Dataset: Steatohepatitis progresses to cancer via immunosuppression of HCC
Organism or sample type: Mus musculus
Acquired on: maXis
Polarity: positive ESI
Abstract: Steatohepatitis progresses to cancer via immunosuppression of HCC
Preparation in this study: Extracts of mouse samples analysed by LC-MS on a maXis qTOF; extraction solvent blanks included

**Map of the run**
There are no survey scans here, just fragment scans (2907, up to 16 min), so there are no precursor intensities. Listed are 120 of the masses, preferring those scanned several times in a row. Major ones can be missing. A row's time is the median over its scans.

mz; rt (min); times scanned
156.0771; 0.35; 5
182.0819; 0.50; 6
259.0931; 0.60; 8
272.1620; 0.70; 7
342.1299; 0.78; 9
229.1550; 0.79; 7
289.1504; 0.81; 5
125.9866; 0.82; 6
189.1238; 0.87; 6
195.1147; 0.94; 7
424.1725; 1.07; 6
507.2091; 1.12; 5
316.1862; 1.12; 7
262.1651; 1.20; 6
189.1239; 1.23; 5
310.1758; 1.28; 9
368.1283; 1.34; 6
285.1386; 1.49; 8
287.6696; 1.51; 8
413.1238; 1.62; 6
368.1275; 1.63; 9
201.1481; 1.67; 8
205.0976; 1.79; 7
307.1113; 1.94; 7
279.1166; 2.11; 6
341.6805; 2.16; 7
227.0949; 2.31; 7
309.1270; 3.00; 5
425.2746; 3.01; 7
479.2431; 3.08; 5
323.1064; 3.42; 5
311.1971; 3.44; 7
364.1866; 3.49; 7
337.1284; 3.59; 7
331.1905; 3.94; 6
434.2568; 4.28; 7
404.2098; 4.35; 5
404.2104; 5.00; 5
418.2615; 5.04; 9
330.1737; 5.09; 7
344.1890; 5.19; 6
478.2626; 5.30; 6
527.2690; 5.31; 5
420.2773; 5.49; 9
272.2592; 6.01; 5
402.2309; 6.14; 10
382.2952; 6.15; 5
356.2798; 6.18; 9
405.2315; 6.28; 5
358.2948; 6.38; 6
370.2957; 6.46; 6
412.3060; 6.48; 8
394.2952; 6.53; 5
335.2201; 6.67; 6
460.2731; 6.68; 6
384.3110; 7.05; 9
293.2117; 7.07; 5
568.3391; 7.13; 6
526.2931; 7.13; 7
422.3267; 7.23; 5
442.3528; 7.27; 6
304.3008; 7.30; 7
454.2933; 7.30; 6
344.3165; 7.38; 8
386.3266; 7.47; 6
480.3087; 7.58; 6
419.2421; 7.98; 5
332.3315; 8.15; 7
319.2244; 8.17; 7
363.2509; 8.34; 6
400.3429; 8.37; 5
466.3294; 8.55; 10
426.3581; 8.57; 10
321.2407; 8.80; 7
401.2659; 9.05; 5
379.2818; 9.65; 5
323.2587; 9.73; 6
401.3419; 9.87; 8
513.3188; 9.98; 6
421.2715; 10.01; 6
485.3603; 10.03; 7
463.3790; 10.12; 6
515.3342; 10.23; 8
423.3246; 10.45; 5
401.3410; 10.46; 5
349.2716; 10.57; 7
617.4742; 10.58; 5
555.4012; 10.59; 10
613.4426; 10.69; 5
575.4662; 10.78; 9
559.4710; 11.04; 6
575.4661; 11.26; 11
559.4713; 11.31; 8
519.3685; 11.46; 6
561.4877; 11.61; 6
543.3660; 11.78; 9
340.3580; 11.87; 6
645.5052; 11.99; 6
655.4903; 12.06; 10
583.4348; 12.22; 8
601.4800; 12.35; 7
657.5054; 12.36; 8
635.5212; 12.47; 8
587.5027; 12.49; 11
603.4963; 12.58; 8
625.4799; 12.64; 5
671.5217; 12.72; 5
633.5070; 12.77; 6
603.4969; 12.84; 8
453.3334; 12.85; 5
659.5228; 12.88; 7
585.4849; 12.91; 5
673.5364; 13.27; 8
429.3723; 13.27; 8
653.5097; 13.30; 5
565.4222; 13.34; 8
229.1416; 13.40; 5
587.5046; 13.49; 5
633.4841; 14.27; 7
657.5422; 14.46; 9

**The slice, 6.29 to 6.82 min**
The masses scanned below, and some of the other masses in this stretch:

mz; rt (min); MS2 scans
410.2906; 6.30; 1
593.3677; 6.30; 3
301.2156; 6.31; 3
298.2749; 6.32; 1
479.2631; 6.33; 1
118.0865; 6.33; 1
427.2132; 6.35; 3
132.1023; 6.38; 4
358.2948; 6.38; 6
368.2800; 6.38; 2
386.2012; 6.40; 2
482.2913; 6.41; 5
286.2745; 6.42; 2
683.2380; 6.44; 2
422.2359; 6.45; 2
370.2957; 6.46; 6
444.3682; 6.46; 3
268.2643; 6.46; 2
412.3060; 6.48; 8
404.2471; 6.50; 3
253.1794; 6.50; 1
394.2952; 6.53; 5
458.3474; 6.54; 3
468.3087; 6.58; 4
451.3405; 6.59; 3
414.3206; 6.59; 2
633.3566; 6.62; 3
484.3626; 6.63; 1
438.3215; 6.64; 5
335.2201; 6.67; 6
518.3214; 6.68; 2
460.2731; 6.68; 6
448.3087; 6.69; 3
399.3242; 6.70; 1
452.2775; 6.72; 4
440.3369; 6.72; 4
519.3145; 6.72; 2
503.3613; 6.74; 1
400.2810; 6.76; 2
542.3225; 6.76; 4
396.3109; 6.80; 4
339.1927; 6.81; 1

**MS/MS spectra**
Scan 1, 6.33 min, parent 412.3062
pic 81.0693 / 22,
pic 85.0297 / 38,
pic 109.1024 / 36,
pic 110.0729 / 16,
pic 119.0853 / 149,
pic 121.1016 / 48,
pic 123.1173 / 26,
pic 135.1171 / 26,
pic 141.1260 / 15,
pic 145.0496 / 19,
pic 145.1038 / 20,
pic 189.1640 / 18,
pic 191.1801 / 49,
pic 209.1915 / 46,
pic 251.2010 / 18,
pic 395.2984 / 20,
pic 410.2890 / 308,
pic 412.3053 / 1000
Best ion formula, uncertain: C23H42NO5+. This scan alone may not settle the call.
Peak assignments:
m/z 412.3053 C23H42NO5+ precursor
m/z 251.2010 C16H27O2+ (C7H15NO3 lost)
m/z 209.1915 C14H25O+
m/z 191.1801 C14H23+
m/z 189.1640 C14H21+
m/z 145.0496 C6H9O4+
m/z 141.1260 C9H17O+
m/z 135.1171 C10H15+
m/z 123.1173 C9H15+
m/z 121.1016 C9H13+
m/z 119.0853 C9H11+
m/z 109.1024 C8H13+
m/z 85.0297 C4H5O2+
m/z 81.0693 C6H9+
Possible structures for C23H38O5 [M+NH4]+ (probability):
Gemeprost, CCCCC(C)(C)C(O)C=CC1C(O)CC(=O)C1CCCCC=CC(=O)OC: 0.13
CCC(C)C(=O)OC1CC(C)C2(C)CC(C)C(CCC3CC(O)CC(=O)O3)C12: 0.03
not listed: 0.84

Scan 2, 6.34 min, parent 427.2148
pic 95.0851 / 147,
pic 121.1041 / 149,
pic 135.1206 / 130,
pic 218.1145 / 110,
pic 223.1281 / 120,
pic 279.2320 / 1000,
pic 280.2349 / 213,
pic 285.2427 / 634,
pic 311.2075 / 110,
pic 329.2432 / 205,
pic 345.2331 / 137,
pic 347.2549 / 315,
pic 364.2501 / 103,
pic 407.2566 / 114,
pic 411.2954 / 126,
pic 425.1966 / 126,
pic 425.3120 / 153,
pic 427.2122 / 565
Best ion formula, uncertain: C20H36NaO6S+. This scan alone may not settle the call.
Peak assignments:
m/z 427.2122 C20H36NaO6S+ precursor
m/z 347.2549 C20H36NaO3+ (SO3 lost)
m/z 329.2432 C20H34NaO2+ (H2O4S lost)
m/z 285.2427 C17H33O3+ (C3H3NaO3S lost)
m/z 223.1281 C11H20NaO3+
m/z 95.0851 C7H11+

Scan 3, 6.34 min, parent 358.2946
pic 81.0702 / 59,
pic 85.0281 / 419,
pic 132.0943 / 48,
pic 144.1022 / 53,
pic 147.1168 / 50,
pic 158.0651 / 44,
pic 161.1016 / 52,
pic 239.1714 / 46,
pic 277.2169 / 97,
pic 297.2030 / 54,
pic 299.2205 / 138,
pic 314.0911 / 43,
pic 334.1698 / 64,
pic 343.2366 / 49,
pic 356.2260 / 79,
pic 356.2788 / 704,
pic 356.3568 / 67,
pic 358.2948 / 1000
[M+H]+ of CAR 13:0, C20H39NO4 (rule-based lipid annotation).
Peak assignments:
m/z 358.2948 C20H40NO4+ precursor
m/z 299.2205 C17H31O4+ (C3H9N lost)
m/z 277.2169 C18H29O2+
m/z 147.1168 C11H15+
m/z 144.1022 C7H14NO2+
m/z 85.0281 C4H5O2+
m/z 81.0702 C6H9+

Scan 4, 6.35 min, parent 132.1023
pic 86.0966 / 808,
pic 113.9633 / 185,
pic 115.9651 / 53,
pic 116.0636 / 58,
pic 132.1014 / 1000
Tentatively Leucine, CC(C)CC(N)C(=O)O or a related isomer (C6H13NO2, [M+H]+). Likely class: Carboxylic acids and derivatives.
Peak assignments:
m/z 132.1014 C6H14NO2+ precursor
m/z 86.0966 C5H12N+ (CH2O2 lost)

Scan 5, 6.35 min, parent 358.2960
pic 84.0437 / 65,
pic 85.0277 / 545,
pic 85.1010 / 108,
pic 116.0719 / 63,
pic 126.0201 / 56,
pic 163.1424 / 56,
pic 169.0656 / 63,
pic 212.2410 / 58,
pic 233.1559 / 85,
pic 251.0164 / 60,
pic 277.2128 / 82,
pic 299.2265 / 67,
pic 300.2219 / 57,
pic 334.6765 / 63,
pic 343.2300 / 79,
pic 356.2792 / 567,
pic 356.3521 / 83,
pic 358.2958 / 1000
Best ion formula, uncertain: C20H40NO4+.

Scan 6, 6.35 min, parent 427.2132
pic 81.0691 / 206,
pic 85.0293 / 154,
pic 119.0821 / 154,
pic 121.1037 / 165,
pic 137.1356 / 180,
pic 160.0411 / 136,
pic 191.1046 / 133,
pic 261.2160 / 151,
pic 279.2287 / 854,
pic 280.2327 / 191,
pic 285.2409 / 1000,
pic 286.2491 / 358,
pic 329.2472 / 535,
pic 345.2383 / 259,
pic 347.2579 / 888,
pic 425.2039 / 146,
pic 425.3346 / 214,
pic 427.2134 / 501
Best ion formula, uncertain: C20H36NaO6S+. This scan alone may not settle the call.
Peak assignments:
m/z 427.2134 C20H36NaO6S+ precursor
m/z 347.2579 C20H36NaO3+ (SO3 lost)
m/z 345.2383 C20H34NaO3+ (H2O3S lost)
m/z 329.2472 C20H34NaO2+ (H2O4S lost)
m/z 285.2409 C17H33O3+ (C3H3NaO3S lost)
m/z 261.2160 C16H30NaO+ (C4H6O5S lost)
m/z 85.0293 C4H5O2+

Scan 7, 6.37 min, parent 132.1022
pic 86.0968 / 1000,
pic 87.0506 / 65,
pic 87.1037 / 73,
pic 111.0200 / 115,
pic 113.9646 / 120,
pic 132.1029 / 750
Tentatively Leucine, CC(C)CC(N)C(=O)O or a related isomer (C6H13NO2, [M+H]+). Likely class: Carboxylic acids and derivatives.
Peak assignments:
m/z 132.1029 C6H14NO2+ precursor
m/z 86.0968 C5H12N+ (CH2O2 lost)

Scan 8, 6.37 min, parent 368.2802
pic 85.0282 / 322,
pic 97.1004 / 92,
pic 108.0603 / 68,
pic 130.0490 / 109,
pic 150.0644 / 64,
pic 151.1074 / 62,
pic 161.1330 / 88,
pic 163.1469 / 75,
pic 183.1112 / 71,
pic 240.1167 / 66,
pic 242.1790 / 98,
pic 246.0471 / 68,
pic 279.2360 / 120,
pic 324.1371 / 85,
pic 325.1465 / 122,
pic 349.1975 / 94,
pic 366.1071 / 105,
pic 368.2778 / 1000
Best ion formula, uncertain: C21H38NO4+.

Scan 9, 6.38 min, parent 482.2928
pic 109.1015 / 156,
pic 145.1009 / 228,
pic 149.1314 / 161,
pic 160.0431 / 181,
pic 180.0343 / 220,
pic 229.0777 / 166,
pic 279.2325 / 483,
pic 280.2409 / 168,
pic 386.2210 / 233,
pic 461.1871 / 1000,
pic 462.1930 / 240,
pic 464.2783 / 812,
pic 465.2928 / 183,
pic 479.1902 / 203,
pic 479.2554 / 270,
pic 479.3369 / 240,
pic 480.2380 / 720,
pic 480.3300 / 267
Precursor loses H2O to 464.2783. By mass alone: 109.1015 C8H13+. Formula: undetermined. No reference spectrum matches.

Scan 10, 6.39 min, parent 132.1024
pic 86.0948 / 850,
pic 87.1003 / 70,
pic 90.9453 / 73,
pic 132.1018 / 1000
Tentatively Leucine, CC(C)CC(N)C(=O)O or a related isomer (C6H13NO2, [M+H]+). Likely class: Carboxylic acids and derivatives.
Peak assignments:
m/z 132.1018 C6H14NO2+ precursor
m/z 86.0948 C5H12N+ (CH2O2 lost)

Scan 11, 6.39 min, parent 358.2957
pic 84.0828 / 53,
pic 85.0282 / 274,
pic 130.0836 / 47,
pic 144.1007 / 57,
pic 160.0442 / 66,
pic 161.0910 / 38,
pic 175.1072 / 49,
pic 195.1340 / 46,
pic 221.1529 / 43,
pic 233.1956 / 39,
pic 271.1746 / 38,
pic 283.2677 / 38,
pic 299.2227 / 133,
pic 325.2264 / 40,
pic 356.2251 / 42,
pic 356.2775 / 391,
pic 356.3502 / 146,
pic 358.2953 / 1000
acylcarnitine; CAR 13:0; C20H39NO4; [M+H]+. Branching and the place of the chain on the backbone are not determined.
Peak assignments:
m/z 358.2953 C20H40NO4+ precursor
m/z 299.2227 C17H31O4+ (C3H9N lost)
m/z 144.1007 C7H14NO2+
m/z 85.0282 C4H5O2+

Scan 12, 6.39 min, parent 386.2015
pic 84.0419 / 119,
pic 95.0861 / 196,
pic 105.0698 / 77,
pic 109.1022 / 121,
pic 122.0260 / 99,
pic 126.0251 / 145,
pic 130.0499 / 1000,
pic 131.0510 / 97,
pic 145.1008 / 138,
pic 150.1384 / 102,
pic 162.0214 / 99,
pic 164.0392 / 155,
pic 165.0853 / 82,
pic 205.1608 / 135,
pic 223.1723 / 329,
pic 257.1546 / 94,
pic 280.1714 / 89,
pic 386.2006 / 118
Best ion formula, uncertain: C19H32NO5S+. This scan alone may not settle the call.
Peak assignments:
m/z 386.2006 C19H32NO5S+ precursor
m/z 205.1608 C11H25OS+ (C8H7NO4 lost)
m/z 164.0392 C5H10NO3S+
m/z 162.0214 C5H8NO3S+
m/z 145.1008 C11H13+
m/z 130.0499 C5H8NO3+
m/z 122.0260 C3H8NO2S+
m/z 109.1022 C8H13+
m/z 105.0698 C8H9+
m/z 95.0861 C7H11+

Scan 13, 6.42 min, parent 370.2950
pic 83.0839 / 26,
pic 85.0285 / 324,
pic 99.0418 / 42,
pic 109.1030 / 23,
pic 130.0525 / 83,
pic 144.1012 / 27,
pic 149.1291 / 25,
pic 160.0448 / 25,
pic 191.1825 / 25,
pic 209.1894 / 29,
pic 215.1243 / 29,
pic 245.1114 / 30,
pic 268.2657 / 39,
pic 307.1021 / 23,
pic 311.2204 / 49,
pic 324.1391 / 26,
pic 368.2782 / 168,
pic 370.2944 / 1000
acylcarnitine; CAR 14:1; C21H39NO4; [M+H]+.
Peak assignments:
m/z 370.2944 C21H40NO4+ precursor
m/z 311.2204 C18H31O4+ (C3H9N lost)
m/z 268.2657 C17H34NO+ (C4H6O3 lost)
m/z 209.1894 C14H25O+ (C7H15NO3 lost)
m/z 144.1012 C7H14NO2+
m/z 85.0285 C4H5O2+
m/z 83.0839 C6H11+

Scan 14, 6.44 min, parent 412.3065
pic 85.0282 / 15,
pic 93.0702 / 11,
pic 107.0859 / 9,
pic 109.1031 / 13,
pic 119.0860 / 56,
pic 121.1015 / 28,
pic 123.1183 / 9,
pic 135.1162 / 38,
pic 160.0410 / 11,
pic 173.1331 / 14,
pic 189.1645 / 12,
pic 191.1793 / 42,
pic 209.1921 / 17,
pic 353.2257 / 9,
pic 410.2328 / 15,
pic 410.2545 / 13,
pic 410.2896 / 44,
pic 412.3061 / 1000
Best ion formula, uncertain: C23H42NO5+.
Peak assignments:
m/z 412.3061 C23H42NO5+ precursor
m/z 191.1793 C14H23+
m/z 189.1645 C14H21+
m/z 173.1331 C13H17+
m/z 135.1162 C10H15+
m/z 123.1183 C9H15+
m/z 121.1015 C9H13+
m/z 119.0860 C9H11+
m/z 107.0859 C8H11+
m/z 93.0702 C7H9+
m/z 85.0282 C4H5O2+

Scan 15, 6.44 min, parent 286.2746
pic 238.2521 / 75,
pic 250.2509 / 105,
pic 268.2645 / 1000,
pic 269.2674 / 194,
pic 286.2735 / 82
Tentatively 1-aminoheptadec-3-ene-1,2-diol, CCCCCCCCCCCCCC=CC(O)C(N)O or a related isomer (C17H35NO2, [M+H]+).
Peak assignments:
m/z 286.2735 C17H36NO2+ precursor
m/z 268.2645 C17H34NO+ (H2O lost)
m/z 250.2509 C17H32N+ (2 H2O lost)
m/z 238.2521 C16H32N+ (CH4O2 lost)

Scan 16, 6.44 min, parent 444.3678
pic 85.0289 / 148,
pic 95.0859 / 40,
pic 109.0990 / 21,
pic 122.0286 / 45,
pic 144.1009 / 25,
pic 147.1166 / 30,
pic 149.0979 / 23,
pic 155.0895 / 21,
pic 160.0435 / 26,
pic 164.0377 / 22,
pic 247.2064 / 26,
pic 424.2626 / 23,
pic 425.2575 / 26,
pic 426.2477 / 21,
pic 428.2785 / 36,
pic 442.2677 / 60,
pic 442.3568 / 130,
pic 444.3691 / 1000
Lipid: CAR 18:0;O (C25H49NO5, [M+H]+).
Peak assignments:
m/z 444.3691 C25H50NO5+ precursor
m/z 147.1166 C11H15+
m/z 144.1009 C7H14NO2+
m/z 95.0859 C7H11+
m/z 85.0289 C4H5O2+

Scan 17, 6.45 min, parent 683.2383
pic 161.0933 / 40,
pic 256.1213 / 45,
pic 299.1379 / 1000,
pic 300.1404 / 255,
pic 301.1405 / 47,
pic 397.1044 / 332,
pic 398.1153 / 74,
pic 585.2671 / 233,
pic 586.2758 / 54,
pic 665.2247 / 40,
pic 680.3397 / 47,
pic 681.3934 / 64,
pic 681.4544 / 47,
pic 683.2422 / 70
Candidate ion formulas, none certain: C33H39N4O10S+ 0.11. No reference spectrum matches.

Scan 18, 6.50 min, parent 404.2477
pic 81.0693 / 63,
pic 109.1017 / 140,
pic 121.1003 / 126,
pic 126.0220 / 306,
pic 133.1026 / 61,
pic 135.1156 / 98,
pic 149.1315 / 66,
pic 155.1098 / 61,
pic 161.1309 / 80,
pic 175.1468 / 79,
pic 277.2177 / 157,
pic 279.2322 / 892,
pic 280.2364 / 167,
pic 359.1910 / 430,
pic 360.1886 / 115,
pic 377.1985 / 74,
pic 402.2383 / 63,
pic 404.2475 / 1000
A weak lead: FA 18:2;O amide of taurine, C20H37NO5S, [M+H]+.
Peak assignments:
m/z 404.2475 C20H38NO5S+ precursor
m/z 359.1910 C18H31O5S+ (C2H7N lost)
m/z 279.2322 C18H31O2+ (C2H7NO3S lost)
m/z 175.1468 C13H19+
m/z 161.1309 C12H17+
m/z 149.1315 C11H17+
m/z 135.1156 C10H15+
m/z 133.1026 C10H13+
m/z 126.0220 C2H8NO3S+
m/z 121.1003 C9H13+
m/z 109.1017 C8H13+
m/z 81.0693 C6H9+

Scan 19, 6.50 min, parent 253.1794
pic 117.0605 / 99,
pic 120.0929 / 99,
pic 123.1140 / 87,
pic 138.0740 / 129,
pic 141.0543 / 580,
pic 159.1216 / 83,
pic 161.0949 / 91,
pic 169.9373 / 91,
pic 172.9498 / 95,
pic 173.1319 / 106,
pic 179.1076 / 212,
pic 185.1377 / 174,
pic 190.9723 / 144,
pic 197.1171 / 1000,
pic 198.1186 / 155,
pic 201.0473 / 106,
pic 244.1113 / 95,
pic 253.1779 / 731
Likely formula C15H24O3 ([M+H]+, ion C15H25O3+).
Peak assignments:
m/z 253.1779 C15H25O3+ precursor
m/z 197.1171 C11H17O3+ (C4H8 lost)
m/z 179.1076 C11H15O2+ (C4H10O lost)
m/z 173.1319 C13H17+
m/z 141.0543 C7H9O3+ (C8H16 lost)

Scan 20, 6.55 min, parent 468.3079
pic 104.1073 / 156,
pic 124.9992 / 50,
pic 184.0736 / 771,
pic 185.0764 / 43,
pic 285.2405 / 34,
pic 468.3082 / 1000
Lipid: LPC 14:0 (C22H46NO7P, [M+H]+). The spectrum gives chain length, not branching or attachment site.
Peak assignments:
m/z 468.3082 C22H47NO7P+ precursor
m/z 285.2405 C17H33O3+ (C5H14NO4P lost)
m/z 124.9992 C2H6O4P+
m/z 104.1073 C5H14NO+

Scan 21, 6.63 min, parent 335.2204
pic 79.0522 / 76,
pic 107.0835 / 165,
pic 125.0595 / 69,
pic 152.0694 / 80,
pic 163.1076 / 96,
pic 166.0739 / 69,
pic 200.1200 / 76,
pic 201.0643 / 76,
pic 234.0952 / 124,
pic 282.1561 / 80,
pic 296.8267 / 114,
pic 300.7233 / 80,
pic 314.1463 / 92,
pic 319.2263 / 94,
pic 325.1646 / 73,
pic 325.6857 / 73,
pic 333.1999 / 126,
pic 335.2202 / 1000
Best ion formula, uncertain: C20H31O4+. This scan alone may not settle the call.

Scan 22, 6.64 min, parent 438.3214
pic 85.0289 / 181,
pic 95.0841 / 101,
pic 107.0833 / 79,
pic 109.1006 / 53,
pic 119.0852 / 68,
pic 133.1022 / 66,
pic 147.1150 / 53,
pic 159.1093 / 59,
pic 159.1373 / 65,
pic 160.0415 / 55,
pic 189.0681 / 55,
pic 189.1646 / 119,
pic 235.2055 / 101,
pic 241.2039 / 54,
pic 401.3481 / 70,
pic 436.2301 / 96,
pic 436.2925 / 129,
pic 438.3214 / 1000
Best ion formula, uncertain: C25H44NO5+.
Peak assignments:
m/z 438.3214 C25H44NO5+ precursor
m/z 235.2055 C16H27O+
m/z 189.1646 C14H21+
m/z 189.0681 C15H9+
m/z 159.1373 C9H19O2+
m/z 147.1150 C11H15+
m/z 133.1022 C10H13+
m/z 119.0852 C9H11+
m/z 109.1006 C8H13+
m/z 95.0841 C7H11+
m/z 85.0289 C4H5O2+

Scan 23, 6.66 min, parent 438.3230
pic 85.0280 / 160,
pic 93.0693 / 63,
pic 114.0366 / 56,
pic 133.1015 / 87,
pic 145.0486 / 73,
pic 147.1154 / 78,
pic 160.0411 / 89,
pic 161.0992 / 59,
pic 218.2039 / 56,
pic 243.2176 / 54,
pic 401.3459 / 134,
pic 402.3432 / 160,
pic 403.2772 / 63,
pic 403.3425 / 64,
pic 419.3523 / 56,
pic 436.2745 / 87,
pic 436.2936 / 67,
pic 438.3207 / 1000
Best ion formula, uncertain: C25H44NO5+. This scan alone may not settle the call.

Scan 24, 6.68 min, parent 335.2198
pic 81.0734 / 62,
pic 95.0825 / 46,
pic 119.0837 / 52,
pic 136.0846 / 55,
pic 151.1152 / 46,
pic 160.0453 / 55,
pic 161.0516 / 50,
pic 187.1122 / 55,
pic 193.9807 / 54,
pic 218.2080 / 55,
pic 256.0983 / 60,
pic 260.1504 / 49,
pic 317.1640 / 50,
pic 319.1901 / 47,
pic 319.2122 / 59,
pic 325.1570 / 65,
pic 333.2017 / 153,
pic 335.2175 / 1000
Best ion formula, uncertain: C20H31O4+. This scan alone may not settle the call.

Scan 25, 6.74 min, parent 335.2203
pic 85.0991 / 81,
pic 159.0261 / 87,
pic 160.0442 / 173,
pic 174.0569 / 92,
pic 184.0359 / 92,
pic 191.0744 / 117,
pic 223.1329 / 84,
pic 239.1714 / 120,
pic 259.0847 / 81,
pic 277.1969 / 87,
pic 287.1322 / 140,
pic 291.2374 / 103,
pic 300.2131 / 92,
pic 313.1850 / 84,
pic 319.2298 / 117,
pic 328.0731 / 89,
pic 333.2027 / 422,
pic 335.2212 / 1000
Formula: undetermined. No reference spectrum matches.

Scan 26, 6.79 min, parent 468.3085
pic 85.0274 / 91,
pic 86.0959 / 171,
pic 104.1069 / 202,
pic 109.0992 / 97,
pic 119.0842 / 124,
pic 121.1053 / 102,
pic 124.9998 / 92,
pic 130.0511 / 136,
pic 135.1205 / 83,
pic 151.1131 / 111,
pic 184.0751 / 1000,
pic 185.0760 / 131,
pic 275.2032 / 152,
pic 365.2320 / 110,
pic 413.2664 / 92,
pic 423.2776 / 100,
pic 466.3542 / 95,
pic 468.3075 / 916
Lipid: LPC 14:0 (C22H46NO7P, [M+H]+).
Peak assignments:
m/z 468.3075 C22H47NO7P+ precursor
m/z 413.2664 C19H42O7P+ (C3H5N lost)
m/z 151.1131 C10H15O+
m/z 130.0511 C5H8NO3+
m/z 124.9998 C2H6O4P+
m/z 119.0842 C9H11+
m/z 104.1069 C5H14NO+
m/z 86.0959 C5H12N+
m/z 85.0274 C4H5O2+

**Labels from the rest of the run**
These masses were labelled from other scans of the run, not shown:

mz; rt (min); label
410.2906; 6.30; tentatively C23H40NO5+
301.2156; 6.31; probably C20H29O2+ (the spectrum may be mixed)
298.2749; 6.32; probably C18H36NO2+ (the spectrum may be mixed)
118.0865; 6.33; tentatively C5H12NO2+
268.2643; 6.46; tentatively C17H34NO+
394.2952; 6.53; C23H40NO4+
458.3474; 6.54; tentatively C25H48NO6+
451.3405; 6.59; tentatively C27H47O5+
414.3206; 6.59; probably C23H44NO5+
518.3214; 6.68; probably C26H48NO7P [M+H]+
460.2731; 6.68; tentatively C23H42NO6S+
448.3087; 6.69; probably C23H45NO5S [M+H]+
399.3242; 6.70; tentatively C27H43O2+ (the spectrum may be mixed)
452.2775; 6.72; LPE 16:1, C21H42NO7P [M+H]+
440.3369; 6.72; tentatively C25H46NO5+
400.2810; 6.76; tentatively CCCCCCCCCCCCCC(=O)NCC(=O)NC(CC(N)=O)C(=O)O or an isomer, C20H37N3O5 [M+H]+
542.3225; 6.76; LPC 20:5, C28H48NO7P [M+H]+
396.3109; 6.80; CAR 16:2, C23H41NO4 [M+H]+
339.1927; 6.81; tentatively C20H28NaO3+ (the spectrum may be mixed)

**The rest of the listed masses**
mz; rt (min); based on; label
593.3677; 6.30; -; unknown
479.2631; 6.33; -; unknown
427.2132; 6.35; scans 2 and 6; tentatively C20H36NaO6S+
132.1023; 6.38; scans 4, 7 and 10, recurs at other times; tentatively Leucine or an isomer, C6H13NO2 [M+H]+ (perhaps background, or a peak's tail)
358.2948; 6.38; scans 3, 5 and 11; CAR 13:0, C20H39NO4 [M+H]+
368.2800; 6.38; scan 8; tentatively C21H38NO4+
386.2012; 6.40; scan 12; tentatively C19H32NO5S+
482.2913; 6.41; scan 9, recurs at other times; unknown (perhaps background, or a peak's tail)
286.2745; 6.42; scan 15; tentatively 1-aminoheptadec-3-ene-1,2-diol or an isomer, C17H35NO2 [M+H]+
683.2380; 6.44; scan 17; unknown
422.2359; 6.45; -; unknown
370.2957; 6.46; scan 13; CAR 14:1, C21H39NO4 [M+H]+
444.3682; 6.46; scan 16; CAR 18:0;O, C25H49NO5 [M+H]+
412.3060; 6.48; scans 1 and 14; tentatively C23H42NO5+
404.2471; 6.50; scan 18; tentatively FA 18:2;O amide of taurine, C20H37NO5S [M+H]+
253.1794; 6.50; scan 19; probably C15H24O3 [M+H]+
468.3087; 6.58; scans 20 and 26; LPC 14:0, C22H46NO7P [M+H]+
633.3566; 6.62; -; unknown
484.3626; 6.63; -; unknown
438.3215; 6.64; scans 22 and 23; tentatively C25H44NO5+
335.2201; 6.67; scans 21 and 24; tentatively C20H31O4+
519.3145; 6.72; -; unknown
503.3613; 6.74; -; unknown